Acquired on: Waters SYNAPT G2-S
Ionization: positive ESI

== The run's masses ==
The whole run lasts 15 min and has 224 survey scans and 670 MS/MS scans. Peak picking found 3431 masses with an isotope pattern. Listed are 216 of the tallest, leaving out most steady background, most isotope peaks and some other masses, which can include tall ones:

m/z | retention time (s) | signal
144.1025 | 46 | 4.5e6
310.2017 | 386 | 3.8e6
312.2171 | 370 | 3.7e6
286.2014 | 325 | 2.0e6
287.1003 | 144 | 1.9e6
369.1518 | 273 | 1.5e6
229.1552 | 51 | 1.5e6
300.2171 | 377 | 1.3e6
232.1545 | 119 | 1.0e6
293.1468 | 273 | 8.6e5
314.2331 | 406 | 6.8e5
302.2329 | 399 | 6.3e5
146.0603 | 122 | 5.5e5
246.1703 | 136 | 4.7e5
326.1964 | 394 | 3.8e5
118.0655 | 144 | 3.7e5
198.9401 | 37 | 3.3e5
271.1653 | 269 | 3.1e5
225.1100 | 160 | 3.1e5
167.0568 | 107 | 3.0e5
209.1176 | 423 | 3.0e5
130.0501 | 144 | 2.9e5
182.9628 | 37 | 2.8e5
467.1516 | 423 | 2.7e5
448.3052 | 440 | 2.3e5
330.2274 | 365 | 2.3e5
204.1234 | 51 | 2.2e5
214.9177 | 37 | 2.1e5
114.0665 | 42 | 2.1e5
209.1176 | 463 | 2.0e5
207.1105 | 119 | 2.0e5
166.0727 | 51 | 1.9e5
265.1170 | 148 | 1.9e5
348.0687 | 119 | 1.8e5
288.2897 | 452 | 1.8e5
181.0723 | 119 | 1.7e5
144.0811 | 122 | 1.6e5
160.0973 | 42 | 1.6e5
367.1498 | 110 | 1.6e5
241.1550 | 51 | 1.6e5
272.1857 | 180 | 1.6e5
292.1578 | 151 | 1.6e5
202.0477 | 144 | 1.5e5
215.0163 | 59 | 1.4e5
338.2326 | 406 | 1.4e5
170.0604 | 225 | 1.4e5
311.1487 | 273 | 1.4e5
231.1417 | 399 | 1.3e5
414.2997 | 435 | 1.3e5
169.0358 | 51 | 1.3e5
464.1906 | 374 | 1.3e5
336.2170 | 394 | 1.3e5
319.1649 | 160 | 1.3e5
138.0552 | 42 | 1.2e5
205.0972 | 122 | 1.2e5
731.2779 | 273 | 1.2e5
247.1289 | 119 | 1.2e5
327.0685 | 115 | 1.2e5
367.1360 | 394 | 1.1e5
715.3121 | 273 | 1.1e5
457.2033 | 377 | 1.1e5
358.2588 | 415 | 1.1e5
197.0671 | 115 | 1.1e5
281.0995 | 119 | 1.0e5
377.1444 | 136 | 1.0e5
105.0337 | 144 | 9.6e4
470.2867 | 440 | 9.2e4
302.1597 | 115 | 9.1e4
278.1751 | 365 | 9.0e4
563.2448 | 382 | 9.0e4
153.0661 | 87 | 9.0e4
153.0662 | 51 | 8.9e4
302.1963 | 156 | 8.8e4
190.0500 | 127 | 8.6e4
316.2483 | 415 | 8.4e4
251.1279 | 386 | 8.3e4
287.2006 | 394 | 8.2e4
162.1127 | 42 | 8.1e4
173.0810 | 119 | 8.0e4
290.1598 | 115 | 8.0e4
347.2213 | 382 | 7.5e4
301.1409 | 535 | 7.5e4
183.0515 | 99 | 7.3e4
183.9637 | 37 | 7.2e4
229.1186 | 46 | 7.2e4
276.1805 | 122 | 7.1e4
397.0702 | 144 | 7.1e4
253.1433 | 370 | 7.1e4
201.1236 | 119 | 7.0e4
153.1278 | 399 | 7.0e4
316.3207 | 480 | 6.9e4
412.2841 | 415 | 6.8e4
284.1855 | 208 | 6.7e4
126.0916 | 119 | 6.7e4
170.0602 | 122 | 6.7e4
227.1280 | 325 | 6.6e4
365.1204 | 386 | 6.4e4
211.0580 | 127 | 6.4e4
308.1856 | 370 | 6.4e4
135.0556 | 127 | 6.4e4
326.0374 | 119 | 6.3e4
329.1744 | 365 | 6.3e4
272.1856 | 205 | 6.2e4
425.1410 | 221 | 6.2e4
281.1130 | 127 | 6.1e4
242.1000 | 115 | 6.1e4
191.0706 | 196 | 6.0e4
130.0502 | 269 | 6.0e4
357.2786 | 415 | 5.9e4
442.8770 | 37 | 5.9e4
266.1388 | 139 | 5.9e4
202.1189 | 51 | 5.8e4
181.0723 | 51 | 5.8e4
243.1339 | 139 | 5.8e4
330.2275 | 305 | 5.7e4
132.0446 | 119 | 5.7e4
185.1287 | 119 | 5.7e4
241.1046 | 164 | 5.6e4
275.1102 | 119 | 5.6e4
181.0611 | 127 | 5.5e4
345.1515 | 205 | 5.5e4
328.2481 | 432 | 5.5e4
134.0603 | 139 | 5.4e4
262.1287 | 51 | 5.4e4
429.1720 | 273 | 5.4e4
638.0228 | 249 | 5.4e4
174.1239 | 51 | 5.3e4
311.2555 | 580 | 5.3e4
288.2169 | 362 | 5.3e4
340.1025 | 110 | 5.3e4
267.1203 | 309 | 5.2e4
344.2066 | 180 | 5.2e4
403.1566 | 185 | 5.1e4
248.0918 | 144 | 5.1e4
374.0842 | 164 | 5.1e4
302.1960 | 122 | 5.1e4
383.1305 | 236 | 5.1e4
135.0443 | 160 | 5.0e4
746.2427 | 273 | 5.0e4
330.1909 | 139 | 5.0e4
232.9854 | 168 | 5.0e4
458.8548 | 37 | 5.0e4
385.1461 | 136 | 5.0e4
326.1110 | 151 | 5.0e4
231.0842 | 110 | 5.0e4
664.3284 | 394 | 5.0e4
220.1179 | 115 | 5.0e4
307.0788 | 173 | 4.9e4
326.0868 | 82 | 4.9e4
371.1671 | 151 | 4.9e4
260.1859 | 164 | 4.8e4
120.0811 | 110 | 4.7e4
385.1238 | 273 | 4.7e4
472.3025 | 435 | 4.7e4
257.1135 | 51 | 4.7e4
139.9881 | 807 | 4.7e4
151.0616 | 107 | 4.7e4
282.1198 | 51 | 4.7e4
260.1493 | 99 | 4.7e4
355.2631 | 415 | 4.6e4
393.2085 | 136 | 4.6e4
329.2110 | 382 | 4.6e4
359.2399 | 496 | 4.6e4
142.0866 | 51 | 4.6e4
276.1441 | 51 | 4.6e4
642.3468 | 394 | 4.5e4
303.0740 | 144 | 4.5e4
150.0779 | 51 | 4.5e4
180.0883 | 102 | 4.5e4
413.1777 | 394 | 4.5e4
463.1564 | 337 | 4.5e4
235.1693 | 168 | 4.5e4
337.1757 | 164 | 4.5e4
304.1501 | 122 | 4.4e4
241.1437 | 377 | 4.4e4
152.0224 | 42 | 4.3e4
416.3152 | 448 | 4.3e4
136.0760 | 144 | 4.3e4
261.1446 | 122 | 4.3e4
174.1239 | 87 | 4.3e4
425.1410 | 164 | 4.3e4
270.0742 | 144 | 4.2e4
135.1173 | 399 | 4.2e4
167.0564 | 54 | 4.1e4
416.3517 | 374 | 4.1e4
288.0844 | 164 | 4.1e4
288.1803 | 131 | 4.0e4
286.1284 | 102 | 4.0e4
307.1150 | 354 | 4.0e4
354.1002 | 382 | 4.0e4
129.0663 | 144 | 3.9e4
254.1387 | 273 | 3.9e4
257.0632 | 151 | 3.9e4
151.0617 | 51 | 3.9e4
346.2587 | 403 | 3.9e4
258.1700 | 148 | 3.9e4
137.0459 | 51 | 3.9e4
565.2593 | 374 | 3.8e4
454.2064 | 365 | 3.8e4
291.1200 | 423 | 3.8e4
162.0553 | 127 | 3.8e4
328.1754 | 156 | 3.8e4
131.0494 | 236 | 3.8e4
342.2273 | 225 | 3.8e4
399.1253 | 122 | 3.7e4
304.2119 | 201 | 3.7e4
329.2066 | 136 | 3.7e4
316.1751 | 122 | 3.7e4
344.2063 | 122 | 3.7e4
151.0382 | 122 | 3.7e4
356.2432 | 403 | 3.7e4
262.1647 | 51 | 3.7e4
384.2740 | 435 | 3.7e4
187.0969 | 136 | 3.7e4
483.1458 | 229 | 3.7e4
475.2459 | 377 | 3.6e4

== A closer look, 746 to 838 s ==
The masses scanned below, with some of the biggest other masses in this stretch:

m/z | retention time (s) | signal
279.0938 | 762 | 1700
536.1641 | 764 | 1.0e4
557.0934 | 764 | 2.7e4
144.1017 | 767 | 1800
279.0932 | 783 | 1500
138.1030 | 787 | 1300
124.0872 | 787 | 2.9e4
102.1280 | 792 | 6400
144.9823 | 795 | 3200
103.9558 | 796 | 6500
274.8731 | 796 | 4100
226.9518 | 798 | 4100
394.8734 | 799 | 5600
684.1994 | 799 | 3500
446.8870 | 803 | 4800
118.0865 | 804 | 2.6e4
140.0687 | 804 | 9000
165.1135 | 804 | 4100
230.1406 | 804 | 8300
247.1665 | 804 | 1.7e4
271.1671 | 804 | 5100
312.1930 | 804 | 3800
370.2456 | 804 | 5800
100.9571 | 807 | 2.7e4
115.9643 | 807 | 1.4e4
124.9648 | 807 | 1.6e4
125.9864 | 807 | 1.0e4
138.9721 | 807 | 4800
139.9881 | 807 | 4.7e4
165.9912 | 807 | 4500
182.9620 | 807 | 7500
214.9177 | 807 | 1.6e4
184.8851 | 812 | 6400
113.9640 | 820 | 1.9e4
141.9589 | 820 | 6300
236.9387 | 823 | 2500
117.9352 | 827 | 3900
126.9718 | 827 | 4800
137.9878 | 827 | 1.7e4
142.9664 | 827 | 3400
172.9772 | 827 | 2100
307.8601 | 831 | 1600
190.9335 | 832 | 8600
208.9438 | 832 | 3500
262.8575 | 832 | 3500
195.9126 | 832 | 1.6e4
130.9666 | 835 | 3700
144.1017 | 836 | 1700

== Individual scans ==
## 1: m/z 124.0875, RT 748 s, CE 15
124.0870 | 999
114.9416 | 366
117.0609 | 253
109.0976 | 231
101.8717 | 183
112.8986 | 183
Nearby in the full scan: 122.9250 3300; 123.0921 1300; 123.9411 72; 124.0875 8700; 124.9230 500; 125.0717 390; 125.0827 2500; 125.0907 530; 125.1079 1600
Tentative composition C6H10N3+. This scan alone may not settle the call.

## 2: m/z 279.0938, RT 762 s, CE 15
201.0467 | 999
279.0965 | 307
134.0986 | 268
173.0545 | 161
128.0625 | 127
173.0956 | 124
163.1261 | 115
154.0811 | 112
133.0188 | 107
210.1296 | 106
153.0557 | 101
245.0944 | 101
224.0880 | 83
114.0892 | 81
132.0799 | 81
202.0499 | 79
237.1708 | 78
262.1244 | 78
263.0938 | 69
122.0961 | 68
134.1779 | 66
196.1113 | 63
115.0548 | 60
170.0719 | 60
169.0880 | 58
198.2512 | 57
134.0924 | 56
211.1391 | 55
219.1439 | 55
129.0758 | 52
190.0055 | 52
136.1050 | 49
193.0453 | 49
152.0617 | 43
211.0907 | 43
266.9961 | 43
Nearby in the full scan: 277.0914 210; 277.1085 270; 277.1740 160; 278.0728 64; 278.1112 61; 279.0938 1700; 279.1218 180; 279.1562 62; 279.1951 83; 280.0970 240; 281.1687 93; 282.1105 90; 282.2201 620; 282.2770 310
Tentatively Triphenylphosphine oxide, O=P(c1ccccc1)(c1ccccc1)c1ccccc1 (C18H15OP, [M+H]+).

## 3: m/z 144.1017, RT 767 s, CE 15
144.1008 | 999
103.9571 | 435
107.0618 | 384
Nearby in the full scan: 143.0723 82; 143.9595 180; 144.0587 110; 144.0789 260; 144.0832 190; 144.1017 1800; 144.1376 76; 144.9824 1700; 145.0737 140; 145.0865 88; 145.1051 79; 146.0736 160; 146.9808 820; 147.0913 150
Tentative composition C7H14NO2+. This scan alone may not settle the call. The spectrum may be mixed.

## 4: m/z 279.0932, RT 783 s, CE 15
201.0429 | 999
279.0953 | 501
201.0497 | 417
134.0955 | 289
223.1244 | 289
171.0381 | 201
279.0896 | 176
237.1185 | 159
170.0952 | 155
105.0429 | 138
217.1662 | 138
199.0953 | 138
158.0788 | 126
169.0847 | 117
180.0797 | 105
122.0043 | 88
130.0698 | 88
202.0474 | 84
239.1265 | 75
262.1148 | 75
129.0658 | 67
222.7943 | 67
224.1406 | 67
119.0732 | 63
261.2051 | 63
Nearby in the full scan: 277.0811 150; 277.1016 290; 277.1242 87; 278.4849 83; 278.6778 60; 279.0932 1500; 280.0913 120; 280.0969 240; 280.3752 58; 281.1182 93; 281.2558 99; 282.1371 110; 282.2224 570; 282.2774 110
Tentative composition C18H16OP+. Some main peaks are unassigned, so the spectrum may be mixed.

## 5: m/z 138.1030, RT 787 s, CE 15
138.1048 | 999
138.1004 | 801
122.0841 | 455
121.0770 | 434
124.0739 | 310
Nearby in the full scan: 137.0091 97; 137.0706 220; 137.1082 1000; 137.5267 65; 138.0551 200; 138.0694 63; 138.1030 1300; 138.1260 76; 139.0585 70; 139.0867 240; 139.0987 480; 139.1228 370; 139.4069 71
Likely formula C7H11N3 ([M+H]+, ion C7H12N3+). The spectrum may be mixed.
Fragment ions: m/z 121.0770 C7H9N2+ loss of NH3
Structure candidates for C7H11N3 [M+H]+, most likely first: 2-methanimidoyl-6-methyl-4H-pyridin-1-amine, CC1=CCC=C(C=N)N1N: 0.15; not listed: 0.85

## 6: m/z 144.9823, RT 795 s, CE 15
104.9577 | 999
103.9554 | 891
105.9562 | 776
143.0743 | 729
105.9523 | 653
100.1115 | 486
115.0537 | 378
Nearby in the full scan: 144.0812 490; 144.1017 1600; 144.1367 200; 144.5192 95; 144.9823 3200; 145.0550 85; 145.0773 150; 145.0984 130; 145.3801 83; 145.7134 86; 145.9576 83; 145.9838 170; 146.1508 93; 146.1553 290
Reads as inorganic or metal-containing ion. This scan alone may not settle the call.

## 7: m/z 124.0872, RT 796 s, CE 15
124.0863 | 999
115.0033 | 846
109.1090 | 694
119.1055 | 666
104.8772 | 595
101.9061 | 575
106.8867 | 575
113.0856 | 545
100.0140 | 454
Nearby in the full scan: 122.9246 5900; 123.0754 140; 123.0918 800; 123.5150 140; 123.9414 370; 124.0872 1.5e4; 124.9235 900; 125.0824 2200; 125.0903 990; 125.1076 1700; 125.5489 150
Tentative composition C6H10N3+. May be an in-source fragment. Some main peaks are unassigned, so the spectrum may be mixed.

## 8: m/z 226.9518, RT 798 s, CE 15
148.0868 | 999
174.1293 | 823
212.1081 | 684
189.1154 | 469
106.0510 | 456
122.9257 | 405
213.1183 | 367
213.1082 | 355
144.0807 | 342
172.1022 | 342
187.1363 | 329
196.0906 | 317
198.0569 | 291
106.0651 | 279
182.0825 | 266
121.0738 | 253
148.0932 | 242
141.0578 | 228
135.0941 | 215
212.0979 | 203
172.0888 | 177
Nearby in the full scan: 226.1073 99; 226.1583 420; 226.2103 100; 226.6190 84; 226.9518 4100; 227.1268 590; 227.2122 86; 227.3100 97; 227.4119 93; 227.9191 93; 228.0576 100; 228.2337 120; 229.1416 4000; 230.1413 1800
Formula: undetermined. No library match.

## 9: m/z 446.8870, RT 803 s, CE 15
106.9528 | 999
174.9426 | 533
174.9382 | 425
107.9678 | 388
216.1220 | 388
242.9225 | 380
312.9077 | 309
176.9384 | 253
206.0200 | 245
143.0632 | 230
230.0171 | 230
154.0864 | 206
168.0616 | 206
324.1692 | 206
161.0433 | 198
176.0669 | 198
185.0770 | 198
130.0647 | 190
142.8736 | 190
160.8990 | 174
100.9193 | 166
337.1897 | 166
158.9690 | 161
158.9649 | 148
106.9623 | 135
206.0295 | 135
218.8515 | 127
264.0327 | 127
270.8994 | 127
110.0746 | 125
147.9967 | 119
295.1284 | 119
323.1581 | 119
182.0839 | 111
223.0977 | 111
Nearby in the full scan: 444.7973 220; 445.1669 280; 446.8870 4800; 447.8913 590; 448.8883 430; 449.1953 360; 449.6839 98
Reads as inorganic or metal-containing ion. This scan alone may not settle the call.

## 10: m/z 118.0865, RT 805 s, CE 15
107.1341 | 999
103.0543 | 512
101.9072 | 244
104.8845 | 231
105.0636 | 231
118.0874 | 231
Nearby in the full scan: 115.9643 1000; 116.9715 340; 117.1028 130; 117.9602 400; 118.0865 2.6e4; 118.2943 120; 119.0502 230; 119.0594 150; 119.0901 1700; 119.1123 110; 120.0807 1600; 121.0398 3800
Tentative composition C5H12NO2+. Some main peaks are unassigned, so the spectrum may be mixed.

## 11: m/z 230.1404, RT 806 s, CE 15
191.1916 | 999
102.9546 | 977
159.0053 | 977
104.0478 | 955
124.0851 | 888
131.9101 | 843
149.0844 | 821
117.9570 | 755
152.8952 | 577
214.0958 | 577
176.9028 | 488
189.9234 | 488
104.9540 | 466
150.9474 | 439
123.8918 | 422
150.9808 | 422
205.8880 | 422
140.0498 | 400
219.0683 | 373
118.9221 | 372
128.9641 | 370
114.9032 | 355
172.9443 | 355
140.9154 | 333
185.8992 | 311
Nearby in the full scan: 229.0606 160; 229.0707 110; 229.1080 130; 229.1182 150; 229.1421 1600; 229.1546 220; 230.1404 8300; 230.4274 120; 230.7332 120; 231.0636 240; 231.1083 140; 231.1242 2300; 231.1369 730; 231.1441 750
Tentative composition C12H16N5+. This ion alone may not settle the call. Some main peaks are unassigned, so the spectrum may be mixed.

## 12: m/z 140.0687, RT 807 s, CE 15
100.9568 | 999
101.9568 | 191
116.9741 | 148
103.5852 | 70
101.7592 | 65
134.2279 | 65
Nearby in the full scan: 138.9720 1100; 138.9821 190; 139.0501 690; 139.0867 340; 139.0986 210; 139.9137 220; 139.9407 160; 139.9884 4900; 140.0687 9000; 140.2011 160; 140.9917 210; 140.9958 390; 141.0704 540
Reads as inorganic or metal-containing ion. The spectrum may be mixed.

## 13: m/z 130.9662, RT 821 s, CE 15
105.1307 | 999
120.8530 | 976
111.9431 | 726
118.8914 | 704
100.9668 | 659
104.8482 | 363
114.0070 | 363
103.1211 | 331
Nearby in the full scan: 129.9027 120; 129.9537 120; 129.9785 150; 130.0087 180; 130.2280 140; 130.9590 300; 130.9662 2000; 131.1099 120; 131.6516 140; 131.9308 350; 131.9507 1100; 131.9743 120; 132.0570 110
Reads as inorganic or metal-containing ion. This scan alone may not settle the call. The spectrum may be mixed.

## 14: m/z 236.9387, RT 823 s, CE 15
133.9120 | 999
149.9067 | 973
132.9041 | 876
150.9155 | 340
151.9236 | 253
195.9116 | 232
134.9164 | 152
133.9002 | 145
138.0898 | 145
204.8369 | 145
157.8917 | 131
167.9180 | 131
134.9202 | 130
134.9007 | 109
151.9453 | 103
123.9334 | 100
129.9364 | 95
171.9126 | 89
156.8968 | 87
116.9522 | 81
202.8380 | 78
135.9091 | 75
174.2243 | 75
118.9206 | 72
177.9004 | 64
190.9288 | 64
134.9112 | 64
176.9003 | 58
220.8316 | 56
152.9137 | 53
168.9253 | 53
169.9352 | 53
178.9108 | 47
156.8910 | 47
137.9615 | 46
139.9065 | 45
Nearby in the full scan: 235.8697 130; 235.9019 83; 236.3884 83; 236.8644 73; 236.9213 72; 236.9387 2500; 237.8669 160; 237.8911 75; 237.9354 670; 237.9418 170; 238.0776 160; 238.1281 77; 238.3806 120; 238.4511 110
Reads as inorganic or metal-containing ion.

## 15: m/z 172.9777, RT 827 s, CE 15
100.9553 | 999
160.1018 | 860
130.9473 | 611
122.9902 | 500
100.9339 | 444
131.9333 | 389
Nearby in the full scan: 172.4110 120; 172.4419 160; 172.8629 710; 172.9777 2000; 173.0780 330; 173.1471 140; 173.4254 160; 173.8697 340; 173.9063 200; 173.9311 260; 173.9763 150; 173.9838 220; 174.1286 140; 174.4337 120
Reads as inorganic or metal-containing ion. This scan alone may not settle the call. The spectrum may be mixed.

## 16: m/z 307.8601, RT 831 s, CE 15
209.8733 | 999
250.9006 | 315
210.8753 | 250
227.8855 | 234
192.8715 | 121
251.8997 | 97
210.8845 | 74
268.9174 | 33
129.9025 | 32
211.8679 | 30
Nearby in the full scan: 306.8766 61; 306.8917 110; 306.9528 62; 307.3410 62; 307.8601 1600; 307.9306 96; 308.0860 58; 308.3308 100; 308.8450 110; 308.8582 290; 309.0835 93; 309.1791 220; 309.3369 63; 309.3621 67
Reads as inorganic or metal-containing ion.

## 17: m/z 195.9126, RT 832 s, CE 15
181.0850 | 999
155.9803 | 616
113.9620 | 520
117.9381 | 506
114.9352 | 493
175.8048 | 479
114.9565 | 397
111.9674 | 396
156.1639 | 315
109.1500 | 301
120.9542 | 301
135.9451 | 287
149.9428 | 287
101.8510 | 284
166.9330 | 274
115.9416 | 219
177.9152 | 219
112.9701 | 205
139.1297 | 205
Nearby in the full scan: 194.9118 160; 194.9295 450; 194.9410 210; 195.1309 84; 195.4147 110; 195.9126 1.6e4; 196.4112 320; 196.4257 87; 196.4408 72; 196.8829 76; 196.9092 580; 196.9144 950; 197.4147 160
Reads as inorganic or metal-containing ion. This scan alone may not settle the call.

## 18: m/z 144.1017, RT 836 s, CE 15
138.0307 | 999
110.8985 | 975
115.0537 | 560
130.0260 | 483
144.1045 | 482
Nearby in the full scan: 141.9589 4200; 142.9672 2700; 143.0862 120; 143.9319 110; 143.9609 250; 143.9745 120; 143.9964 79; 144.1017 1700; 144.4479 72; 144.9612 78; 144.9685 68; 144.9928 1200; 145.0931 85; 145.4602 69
Ion formula C7H14NO2+; adduct and structure open. Some main peaks are unassigned, so the spectrum may be mixed.

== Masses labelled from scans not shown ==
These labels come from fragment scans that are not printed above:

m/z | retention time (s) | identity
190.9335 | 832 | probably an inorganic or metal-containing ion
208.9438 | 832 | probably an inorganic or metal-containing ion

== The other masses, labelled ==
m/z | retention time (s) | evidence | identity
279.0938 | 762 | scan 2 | tentatively Triphenylphosphine oxide, C18H15OP [M+H]+, usually a lab contaminant
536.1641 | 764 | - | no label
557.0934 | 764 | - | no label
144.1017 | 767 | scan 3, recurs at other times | tentatively C7H14NO2+ (the spectrum may be mixed) (perhaps background, or a peak's tail)
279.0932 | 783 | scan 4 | tentatively C18H16OP+ (the spectrum may be mixed)
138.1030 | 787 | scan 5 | probably C7H11N3 [M+H]+ (the spectrum may be mixed)
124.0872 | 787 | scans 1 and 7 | tentatively C6H10N3+
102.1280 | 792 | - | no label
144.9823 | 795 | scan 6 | probably an inorganic or metal-containing ion
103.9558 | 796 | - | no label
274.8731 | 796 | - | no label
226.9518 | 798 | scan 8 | no label
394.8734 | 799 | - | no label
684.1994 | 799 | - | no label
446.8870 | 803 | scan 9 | probably an inorganic or metal-containing ion
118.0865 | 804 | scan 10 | tentatively C5H12NO2+ (the spectrum may be mixed)
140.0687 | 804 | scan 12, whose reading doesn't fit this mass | no label
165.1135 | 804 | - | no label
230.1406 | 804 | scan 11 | tentatively C12H16N5+ (the spectrum may be mixed)
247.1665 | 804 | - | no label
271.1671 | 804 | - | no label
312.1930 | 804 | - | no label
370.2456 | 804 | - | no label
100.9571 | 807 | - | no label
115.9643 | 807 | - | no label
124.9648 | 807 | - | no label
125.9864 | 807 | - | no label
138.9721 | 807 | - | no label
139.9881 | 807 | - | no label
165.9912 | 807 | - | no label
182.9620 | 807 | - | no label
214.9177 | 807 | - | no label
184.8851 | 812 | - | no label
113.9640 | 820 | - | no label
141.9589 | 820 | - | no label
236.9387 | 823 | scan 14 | probably an inorganic or metal-containing ion
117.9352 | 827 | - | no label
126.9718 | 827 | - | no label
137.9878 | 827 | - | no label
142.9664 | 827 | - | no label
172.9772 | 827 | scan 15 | probably an inorganic or metal-containing ion
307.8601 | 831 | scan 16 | probably an inorganic or metal-containing ion
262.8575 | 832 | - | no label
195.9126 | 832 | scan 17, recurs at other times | probably an inorganic or metal-containing ion (perhaps background, or a peak's tail)
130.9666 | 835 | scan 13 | probably an inorganic or metal-containing ion
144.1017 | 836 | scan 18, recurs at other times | probably C7H14NO2+ (the spectrum may be mixed) (perhaps background, or a peak's tail)